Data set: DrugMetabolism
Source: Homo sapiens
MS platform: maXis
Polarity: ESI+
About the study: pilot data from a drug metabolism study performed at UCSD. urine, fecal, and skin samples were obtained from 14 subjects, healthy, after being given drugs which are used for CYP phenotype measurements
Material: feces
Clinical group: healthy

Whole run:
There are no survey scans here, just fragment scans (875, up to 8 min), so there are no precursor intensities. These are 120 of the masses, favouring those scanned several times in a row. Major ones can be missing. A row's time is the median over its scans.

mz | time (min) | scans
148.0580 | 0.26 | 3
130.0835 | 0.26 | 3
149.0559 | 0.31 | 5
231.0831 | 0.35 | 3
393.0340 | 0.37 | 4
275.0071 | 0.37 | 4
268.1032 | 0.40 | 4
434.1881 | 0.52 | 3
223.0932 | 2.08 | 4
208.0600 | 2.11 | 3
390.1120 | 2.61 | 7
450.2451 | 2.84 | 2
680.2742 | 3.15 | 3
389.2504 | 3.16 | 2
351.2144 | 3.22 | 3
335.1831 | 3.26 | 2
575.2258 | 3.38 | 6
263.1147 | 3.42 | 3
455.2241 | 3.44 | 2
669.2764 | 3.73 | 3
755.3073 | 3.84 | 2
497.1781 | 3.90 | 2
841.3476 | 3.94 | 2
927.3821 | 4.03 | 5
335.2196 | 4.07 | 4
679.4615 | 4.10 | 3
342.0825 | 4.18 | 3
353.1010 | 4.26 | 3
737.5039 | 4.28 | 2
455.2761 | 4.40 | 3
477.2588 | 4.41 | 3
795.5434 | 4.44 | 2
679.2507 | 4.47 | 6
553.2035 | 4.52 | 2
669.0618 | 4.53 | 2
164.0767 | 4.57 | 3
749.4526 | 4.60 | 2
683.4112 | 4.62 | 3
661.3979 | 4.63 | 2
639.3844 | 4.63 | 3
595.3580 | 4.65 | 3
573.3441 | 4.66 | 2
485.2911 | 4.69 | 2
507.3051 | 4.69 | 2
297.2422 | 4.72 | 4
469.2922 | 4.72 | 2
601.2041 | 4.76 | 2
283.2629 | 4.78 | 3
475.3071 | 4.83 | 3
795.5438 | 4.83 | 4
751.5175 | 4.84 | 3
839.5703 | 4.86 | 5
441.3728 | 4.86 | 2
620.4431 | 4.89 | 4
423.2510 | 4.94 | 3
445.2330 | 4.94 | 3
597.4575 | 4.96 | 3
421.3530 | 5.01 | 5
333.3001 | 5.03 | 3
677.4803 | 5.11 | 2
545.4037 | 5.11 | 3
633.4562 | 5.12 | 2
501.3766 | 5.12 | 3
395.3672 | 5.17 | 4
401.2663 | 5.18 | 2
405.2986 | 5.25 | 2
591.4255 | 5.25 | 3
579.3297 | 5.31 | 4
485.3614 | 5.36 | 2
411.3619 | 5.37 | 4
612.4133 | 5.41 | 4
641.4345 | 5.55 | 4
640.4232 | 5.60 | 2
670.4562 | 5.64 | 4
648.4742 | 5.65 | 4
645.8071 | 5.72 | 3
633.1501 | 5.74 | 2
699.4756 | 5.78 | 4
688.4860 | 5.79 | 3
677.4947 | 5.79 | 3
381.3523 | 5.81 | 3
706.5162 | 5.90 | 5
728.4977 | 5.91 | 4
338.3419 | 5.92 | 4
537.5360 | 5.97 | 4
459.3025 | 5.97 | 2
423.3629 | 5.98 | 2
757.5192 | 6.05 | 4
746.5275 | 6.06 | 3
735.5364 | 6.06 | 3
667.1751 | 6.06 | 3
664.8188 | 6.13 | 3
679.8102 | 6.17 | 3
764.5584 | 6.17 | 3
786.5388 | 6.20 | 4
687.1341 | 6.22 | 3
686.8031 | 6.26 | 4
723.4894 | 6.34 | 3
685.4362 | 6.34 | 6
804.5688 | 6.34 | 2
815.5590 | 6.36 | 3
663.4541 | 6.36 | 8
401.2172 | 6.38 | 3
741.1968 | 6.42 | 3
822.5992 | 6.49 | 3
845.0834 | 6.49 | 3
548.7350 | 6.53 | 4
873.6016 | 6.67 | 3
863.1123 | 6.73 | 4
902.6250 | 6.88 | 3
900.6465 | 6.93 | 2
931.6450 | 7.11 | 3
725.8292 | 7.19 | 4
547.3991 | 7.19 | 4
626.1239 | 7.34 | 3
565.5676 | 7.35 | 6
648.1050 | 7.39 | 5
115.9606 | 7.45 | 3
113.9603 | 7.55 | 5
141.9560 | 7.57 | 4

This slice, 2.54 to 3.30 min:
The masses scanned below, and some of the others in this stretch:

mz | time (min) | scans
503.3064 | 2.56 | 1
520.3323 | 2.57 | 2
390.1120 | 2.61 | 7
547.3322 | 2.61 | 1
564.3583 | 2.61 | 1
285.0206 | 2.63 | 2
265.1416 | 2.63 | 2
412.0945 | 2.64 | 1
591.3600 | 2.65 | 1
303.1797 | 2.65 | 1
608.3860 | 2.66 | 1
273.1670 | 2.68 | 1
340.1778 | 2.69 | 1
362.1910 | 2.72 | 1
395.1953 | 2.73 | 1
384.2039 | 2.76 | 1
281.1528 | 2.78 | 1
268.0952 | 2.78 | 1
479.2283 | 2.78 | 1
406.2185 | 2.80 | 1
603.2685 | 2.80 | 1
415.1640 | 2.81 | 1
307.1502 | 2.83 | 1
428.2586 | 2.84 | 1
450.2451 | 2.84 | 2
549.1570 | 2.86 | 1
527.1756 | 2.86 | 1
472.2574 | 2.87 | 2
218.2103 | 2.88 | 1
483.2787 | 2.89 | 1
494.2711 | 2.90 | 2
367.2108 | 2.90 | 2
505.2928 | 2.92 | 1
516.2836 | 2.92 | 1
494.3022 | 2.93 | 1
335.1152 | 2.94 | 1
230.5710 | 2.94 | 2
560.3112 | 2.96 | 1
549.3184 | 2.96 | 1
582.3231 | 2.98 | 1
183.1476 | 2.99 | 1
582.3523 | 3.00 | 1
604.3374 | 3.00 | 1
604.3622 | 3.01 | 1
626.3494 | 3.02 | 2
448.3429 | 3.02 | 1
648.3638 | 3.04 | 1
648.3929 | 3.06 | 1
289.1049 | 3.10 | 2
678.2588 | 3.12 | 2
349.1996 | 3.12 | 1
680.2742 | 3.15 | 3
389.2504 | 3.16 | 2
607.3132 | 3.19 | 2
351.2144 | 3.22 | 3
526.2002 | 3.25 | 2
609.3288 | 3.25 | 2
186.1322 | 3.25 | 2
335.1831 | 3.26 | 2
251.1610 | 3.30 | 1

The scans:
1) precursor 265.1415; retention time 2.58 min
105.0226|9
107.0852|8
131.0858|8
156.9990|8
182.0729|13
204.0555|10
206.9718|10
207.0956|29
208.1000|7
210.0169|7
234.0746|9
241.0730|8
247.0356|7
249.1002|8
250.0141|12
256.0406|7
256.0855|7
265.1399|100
Ion formula C15H21O4+; adduct and structure open. This scan alone may not settle the call.

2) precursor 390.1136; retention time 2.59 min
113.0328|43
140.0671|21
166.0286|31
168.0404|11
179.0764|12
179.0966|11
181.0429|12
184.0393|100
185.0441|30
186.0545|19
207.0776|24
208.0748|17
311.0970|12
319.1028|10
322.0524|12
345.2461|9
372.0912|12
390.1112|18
Likely cefprozil, CC=CC1=C(C(=O)O)N2C(=O)C(NC(=O)C(N)c3ccc(O)cc3)C2SC1 or a close isomer (C18H19N3O5S, [M+H]+). (p = 0.76).
Assigned peaks:
390.1112: C18H20N3O5S+ precursor
181.0429: C8H9N2OS+
168.0404: C6H6N3O3+
113.0328: C4H5N2O2+

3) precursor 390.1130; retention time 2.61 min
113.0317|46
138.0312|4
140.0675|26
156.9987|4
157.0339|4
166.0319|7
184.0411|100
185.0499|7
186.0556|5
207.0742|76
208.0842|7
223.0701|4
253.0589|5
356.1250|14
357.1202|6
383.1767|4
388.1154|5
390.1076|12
Likely cefprozil, CC=CC1=C(C(=O)O)N2C(=O)C(NC(=O)C(N)c3ccc(O)cc3)C2SC1 or a close isomer (C18H19N3O5S, [M+H]+). (p = 0.76). Likely class: Lactams.
Assigned peaks:
390.1076: C18H20N3O5S+ precursor
356.1250: C18H18N3O5+ (loss of H2S)
253.0589: C14H9N2O3+ (loss of C4H11NO2S)
223.0701: C10H11N2O4+ (loss of C8H9NOS)
208.0842: C13H10N3+ (loss of C5H10O5S)
207.0742: C10H11N2O3+ (loss of C8H9NO2S)
184.0411: C8H10NO2S+
166.0319: C8H8NOS+

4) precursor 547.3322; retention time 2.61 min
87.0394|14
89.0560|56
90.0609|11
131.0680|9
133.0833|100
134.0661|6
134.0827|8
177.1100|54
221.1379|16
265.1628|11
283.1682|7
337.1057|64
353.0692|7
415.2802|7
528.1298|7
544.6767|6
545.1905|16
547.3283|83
Best ion formula, uncertain: C24H51O13+. This scan alone may not settle the call. Much of the strong signal is not assigned to this ion.

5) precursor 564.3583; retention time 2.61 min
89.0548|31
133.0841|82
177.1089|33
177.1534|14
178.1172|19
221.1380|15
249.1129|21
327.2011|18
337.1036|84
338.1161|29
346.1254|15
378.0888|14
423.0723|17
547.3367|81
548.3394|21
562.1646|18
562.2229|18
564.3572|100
Best ion formula, uncertain: C24H54NO13+.

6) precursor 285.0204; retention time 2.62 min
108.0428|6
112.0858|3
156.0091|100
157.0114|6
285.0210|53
[M+H]+ of C10H9ClN4O2S, probably Sulfachloropyridazine, Nc1ccc(S(=O)(=O)Nc2ccc(Cl)nn2)cc1. (p = 0.89). Likely class: Benzene and substituted derivatives.
Chance of each structure for C10H9ClN4O2S [M+H]+:
Sulfachloropyridazine, Nc1ccc(S(=O)(=O)Nc2ccc(Cl)nn2)cc1 0.89
Sulfaclozine, Nc1ccc(S(=O)(=O)Nc2cncc(Cl)n2)cc1 0.04
not listed 0.07

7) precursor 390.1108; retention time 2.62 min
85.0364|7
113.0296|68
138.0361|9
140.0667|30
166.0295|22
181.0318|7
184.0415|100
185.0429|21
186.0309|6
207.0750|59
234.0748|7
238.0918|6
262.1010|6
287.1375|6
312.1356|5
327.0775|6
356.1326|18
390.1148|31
Likely cefprozil, CC=CC1=C(C(=O)O)N2C(=O)C(NC(=O)C(N)c3ccc(O)cc3)C2SC1 or a close isomer (C18H19N3O5S, [M+H]+). (p = 0.72).
Assigned peaks:
327.0775: C17H15N2O3S+ (loss of CH5NO2)
312.1356: C17H18N3O3+ (loss of CH2O2S)
287.1375: C16H19N2O3+ (loss of C2HNO2S)
262.1010: C13H16N3OS+ (loss of C5H4O4)
234.0748: C12H12NO4+ (loss of C6H8N2OS)
207.0750: C10H11N2O3+ (loss of C8H9NO2S)
184.0415: C8H10NO2S+
181.0318: C9H9O2S+
138.0361: C7H8NS+

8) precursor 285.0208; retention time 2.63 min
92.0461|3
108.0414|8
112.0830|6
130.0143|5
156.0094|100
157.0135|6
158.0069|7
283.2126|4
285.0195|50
[M+H]+ of C10H9ClN4O2S, probably Sulfachloropyridazine, Nc1ccc(S(=O)(=O)Nc2ccc(Cl)nn2)cc1. (p = 0.86). Likely class: Benzene and substituted derivatives.
Chance of each structure for C10H9ClN4O2S [M+H]+:
Sulfachloropyridazine, Nc1ccc(S(=O)(=O)Nc2ccc(Cl)nn2)cc1 0.86
Sulfaclozine, Nc1ccc(S(=O)(=O)Nc2cncc(Cl)n2)cc1 0.04
not listed 0.10

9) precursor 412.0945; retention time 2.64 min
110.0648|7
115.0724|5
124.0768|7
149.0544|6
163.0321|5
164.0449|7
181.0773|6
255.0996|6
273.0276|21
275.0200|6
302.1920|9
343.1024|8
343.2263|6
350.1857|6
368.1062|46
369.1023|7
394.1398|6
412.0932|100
Appears at about the same time as scan 2, and together they fit one molecule, C18H19N3O5S, as [M+H]+ there and [M+Na]+ here. [M+Na]+ of C18H19N3O5S; a weak lead is cefprozil, CC=CC1=C(C(=O)O)N2C(=O)C(NC(=O)C(N)c3ccc(O)cc3)C2SC1 or something close to it. Another ion of the same compound would help confirm this. (p = 0.65).
Assigned peaks:
412.0932: C18H19N3NaO5S+ precursor
368.1062: C17H19N3NaO3S+ (loss of CO2)
149.0544: C4H9N2O4+
124.0768: C7H10NO+

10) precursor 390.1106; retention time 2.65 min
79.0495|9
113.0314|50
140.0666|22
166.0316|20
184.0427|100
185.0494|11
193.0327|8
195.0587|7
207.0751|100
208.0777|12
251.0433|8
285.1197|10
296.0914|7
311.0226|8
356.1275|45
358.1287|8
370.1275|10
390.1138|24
Likely cefprozil, CC=CC1=C(C(=O)O)N2C(=O)C(NC(=O)C(N)c3ccc(O)cc3)C2SC1 or a close isomer (C18H19N3O5S, [M+H]+). (p = 0.74). Likely class: Lactams.
Assigned peaks:
390.1138: C18H20N3O5S+ precursor
285.1197: C16H17N2O3+ (loss of C2H3NO2S)
207.0751: C10H11N2O3+ (loss of C8H9NO2S)
195.0587: C9H11N2OS+ (loss of C9H9NO4)
193.0327: C10H9O2S+ (loss of C8H11N3O3)
184.0427: C8H10NO2S+
166.0316: C8H8NOS+

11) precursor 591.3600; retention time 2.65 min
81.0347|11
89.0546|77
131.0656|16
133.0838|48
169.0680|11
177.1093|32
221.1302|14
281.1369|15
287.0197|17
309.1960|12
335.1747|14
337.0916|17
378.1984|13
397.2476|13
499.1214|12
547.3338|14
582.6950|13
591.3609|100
Best ion formula, uncertain: C26H55O14+. This scan alone may not settle the call.

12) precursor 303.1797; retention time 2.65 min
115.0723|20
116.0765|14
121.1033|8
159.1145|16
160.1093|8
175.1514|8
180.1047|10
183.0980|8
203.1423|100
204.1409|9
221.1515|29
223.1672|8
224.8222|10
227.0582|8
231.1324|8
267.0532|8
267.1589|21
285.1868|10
Best ion formula, uncertain: C15H27O6+. (p = 0.86).
Assigned peaks:
267.1589: C15H23O4+ (loss of 2 H2O)
223.1672: C14H23O2+ (loss of CH4O4)
221.1515: C14H21O2+
203.1423: C14H19O+
159.1145: C12H15+

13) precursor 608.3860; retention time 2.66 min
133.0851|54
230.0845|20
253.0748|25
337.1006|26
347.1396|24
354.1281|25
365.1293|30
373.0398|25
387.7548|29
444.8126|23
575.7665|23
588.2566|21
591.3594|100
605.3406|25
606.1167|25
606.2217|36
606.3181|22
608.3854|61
Ion formula C26H58NO14+; adduct and structure open. This scan alone may not settle the call.

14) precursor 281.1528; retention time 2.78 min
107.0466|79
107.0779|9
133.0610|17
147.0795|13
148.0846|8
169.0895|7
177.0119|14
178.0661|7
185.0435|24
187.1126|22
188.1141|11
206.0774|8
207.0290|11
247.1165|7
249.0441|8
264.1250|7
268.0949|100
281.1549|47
Best ion formula, uncertain: C19H21O2+. This scan alone may not settle the call. Much of the strong signal is not assigned to this ion.

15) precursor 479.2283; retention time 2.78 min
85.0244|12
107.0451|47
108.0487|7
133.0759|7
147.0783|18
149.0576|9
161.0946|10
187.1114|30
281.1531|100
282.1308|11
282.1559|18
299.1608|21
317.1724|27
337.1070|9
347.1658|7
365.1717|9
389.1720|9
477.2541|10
[M+H]+ of C25H34O9; a weak lead is OCC1OC(OC(CCc2ccc(O)cc2)CC(O)CCc2ccc(O)cc2)C(O)C(O)C1O or something close to it. (p = 0.51).
Assigned peaks:
389.1720: C25H25O4+
365.1717: C23H25O4+
317.1724: C19H25O4+ (loss of C6H10O5)
299.1608: C19H23O3+ (loss of C6H12O6)
281.1531: C19H21O2+ (loss of C6H14O7)
187.1114: C13H15O+
161.0946: C11H13O+
149.0576: C9H9O2+
147.0783: C10H11O+
Chance of each structure for C25H34O9 [M+H]+:
OCC1OC(OC(CCc2ccc(O)cc2)CC(O)CCc2ccc(O)cc2)C(O)C(O)C1O 0.30
OCC1OC(OC(CCc2ccc(O)cc2)C(O)CCCc2ccc(O)cc2)C(O)C(O)C1O 0.04
not listed 0.66

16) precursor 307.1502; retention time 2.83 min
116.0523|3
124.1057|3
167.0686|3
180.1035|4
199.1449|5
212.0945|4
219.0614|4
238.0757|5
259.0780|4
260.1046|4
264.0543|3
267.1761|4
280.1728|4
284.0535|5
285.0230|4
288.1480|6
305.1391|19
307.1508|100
Best ion formula, uncertain: C15H24NaO5+. This scan alone may not settle the call.

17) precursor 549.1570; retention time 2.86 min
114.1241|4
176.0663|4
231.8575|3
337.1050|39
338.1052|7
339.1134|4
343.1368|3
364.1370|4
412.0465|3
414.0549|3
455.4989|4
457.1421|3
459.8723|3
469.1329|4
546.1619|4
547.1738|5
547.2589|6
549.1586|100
C24H30NaO13+; most likely C24H30O13 as [M+Na]+. No structure assigned. Another ion of the same compound would help confirm this. (p = 0.82).
Assigned peaks:
549.1586: C24H30NaO13+ precursor
457.1421: C22H26NaO9+ (loss of C2H4O4)
337.1050: C18H18NaO5+

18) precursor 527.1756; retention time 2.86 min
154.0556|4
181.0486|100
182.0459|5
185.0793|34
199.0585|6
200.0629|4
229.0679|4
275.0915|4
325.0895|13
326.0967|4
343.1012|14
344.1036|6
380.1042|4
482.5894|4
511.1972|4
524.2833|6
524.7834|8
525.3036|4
Comes out with scan 17, and the two masses fit one molecule, C24H30O13, as [M+Na]+ there and [M+H]+ here. So this ion is probably C24H31O13+.
Assigned peaks:
343.1012: C15H19O9+ (loss of C9H12O4)
325.0895: C15H17O8+
229.0679: C10H13O6+
199.0585: C9H11O5+
185.0793: C9H13O4+
181.0486: C9H9O4+
Chance of each structure for C24H30O13 [M+H]+:
COc1cc(C(=O)OCC2OC(Oc3cc(OC)c(OC)c(OC)c3)C(O)C(O)C2O)cc(OC)c1O 0.21
COc1cc(OC)c(OC2OC(COC(=O)c3cc(OC)c(O)c(OC)c3)C(O)C(O)C2O)c(OC)c1 (in silico) 0.03
not listed 0.76

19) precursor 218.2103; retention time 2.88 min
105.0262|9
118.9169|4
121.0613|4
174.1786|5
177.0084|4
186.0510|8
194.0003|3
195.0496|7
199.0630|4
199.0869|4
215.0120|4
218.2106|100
Best ion formula, uncertain: C12H28NO2+. This scan alone may not settle the call.

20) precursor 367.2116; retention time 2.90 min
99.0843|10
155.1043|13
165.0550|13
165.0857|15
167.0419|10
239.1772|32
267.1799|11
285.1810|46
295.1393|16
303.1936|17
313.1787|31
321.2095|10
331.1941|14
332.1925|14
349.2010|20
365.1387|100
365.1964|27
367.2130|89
Best ion formula, uncertain: C20H31O6+.

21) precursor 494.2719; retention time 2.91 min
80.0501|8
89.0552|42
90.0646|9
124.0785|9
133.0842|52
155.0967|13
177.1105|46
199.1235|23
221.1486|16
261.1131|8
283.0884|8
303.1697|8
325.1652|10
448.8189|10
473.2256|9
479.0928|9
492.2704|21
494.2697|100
Best ion formula, uncertain: C26H40NO8+. Another ion of the same compound would help confirm this.

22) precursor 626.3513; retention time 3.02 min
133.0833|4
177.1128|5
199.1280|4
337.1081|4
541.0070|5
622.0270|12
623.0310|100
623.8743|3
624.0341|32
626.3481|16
Best ion formula, uncertain: C32H52NO11+. This scan alone may not settle the call. Much of the strong signal is not assigned to this ion.

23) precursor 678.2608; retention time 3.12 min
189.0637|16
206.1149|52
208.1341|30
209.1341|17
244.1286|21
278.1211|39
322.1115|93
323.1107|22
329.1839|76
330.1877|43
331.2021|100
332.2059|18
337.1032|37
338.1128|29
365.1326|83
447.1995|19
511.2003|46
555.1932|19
Candidate ion formulas, none certain: C29H44NO17+ 0.34.

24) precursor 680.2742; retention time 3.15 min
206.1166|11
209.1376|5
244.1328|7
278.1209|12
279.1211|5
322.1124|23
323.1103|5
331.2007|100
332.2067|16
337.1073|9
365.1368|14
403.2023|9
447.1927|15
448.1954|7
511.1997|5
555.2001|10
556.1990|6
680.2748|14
Candidate ion formulas, none certain: C29H46NO17+ 0.09.

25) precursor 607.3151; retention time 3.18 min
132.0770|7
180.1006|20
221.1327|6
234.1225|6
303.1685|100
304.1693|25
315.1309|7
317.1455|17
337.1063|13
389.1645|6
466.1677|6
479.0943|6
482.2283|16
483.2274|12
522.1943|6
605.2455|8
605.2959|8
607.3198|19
C33H43N4O7+; most likely C33H42N4O7 as [M+H]+. No structure assigned. (p = 0.82). Likely class: Tetrapyrroles and derivatives. This scan alone may not settle the call.
Assigned peaks:
483.2274: C30H31N2O4+
337.1063: C20H17O5+
303.1685: C17H23N2O3+
234.1225: C12H16N3O2+
221.1327: C17H17+
180.1006: C10H14NO2+
132.0770: C4H10N3O2+

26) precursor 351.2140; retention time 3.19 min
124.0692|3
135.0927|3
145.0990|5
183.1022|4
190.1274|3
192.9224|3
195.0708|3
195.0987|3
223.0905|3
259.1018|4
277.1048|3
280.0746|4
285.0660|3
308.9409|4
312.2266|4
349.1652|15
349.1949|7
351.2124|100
Best ion formula, uncertain: C18H32NaO5+. This scan alone may not settle the call.

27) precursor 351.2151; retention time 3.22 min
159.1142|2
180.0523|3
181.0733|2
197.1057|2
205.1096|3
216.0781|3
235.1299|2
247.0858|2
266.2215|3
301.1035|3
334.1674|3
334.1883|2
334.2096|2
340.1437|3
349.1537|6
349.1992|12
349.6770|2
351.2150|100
Best ion formula, uncertain: C18H32NaO5+. This scan alone may not settle the call.

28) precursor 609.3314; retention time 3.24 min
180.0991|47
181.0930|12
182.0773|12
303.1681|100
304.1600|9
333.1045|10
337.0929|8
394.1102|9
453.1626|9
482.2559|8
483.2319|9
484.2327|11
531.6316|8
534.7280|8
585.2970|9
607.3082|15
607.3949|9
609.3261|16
C33H45N4O7+; most likely C33H44N4O7 as [M+H]+. No structure assigned. This scan alone may not settle the call. (p = 0.71).
Assigned peaks:
609.3261: C33H45N4O7+ precursor
484.2327: C27H34NO7+ (loss of C6H11N3)
483.2319: C28H35O7+ (loss of C5H10N4)
453.1626: C24H25N2O7+ (loss of C9H20N2)
337.0929: C17H13N4O4+
333.1045: C16H17N2O6+
182.0773: C4H12N3O5+
181.0930: C4H13N4O4+
Chance of each structure for C33H44N4O7 [M+H]+:
CCC1=C(C)C(Cc2[nH]c(Cc3[nH]c(CC4NC(=O)C(C)=C4CCO)c(C)c3CCC(=O)O)c(CCC(=O)O)c2C)NC1=O 0.22
CC=C1C(=O)NC(Cc2[nH]c(Cc3[nH]c(=CC4NC(=O)C(C)C4CC)c(=CO)c3CCC(=O)O)c(CCC(=O)O)c2C)C1C 0.03
CCC1C(=O)NC(Cc2[nH]c(Cc3[nH]c(C=C4NC(=O)C(C)C4CC)c(C)c3CCC(=O)O)c(CCC(=O)O)c2C)C1=CO 0.03
not listed 0.72

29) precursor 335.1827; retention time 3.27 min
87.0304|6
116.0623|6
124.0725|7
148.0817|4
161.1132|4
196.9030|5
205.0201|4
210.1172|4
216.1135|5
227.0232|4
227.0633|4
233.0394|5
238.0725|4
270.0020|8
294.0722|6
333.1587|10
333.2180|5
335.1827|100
Best ion formula, uncertain: C17H28NaO5+. Another ion of the same compound would help confirm this.

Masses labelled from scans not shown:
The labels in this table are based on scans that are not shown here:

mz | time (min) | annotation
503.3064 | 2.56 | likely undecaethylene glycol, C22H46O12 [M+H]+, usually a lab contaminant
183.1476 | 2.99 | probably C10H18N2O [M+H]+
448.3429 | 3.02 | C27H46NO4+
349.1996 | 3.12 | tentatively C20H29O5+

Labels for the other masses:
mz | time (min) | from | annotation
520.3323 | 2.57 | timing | probably [M+NH4]+ of the molecule that gives 503.3064 (likely undecaethylene glycol), usually a lab contaminant
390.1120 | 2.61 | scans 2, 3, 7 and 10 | likely cefprozil or an isomer, C18H19N3O5S [M+H]+
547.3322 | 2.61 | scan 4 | tentatively C24H51O13+ (the spectrum may be mixed)
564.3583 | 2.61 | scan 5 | tentatively C24H54NO13+, in a PEG-type series, so probably a contaminant
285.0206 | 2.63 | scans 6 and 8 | likely Sulfachloropyridazine, C10H9ClN4O2S [M+H]+, often an added standard
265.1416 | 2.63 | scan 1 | probably C15H21O4+
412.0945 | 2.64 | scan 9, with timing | probably [M+Na]+ of the molecule that gives 390.1120 (likely cefprozil or an isomer)
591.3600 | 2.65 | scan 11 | tentatively C26H55O14+
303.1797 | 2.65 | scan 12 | tentatively C15H27O6+
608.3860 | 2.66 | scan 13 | probably C26H58NO14+, in a PEG-type series, so probably a contaminant
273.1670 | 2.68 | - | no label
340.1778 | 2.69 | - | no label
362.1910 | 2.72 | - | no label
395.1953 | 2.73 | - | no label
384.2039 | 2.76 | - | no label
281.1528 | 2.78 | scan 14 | tentatively C19H21O2+ (the spectrum may be mixed)
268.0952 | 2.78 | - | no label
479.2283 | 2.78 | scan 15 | tentatively OCC1OC(OC(CCc2ccc(O)cc2)CC(O)CCc2ccc(O)cc2)C(O)C(O)C1O or an isomer, C25H34O9 [M+H]+
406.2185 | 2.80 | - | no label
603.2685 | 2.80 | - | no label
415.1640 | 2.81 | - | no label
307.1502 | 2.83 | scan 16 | tentatively C15H24NaO5+
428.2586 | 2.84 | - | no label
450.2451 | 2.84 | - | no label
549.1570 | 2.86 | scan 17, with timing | probably [M+Na]+ of the molecule that gives 527.1756 (C24H30O13)
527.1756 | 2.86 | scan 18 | probably C24H30O13 [M+H]+
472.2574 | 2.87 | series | probably a PEG-type polymer or detergent, in a series 44.026 Da apart in neutral mass
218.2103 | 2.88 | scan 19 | tentatively C12H28NO2+
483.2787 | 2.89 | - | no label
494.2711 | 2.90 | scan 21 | tentatively C26H40NO8+
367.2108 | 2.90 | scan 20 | tentatively C20H31O6+
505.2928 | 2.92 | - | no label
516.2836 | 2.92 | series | probably a PEG-type polymer or detergent, in a series 44.026 Da apart in neutral mass
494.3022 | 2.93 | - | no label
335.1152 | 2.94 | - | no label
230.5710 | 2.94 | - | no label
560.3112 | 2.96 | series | probably a PEG-type polymer or detergent, in a series 44.026 Da apart in neutral mass
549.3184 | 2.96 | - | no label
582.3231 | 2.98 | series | probably a PEG-type polymer or detergent, in a series 44.026 Da apart in neutral mass
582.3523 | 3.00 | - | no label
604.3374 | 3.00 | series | probably a PEG-type polymer or detergent, in a series 44.026 Da apart in neutral mass
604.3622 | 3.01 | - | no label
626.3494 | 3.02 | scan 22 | tentatively C32H52NO11+ (the spectrum may be mixed), in a PEG-type series, so probably a contaminant
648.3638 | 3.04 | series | probably a PEG-type polymer or detergent, in a series 44.026 Da apart in neutral mass
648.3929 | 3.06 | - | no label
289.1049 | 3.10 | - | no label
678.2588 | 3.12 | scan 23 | no label
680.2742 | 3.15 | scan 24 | no label
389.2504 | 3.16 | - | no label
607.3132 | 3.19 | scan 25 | probably C33H42N4O7 [M+H]+
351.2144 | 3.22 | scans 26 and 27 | tentatively C18H32NaO5+
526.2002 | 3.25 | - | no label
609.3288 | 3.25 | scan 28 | probably C33H44N4O7 [M+H]+
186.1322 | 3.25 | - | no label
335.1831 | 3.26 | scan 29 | tentatively C17H28NaO5+
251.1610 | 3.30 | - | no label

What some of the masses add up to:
- At 2.56 min, 2 masses probably come from one molecule, likely undecaethylene glycol (C22H46O12), usually a lab contaminant: 503.3064 [M+H]+ and 520.3323 [M+NH4]+.
- At 2.61 min, 2 masses probably come from one molecule, likely cefprozil or an isomer (C18H19N3O5S): 390.1120 [M+H]+ and 412.0945 [M+Na]+.
- At 2.86 min, 2 masses probably come from one molecule, C24H30O13: 527.1756 [M+H]+ and 549.1570 [M+Na]+.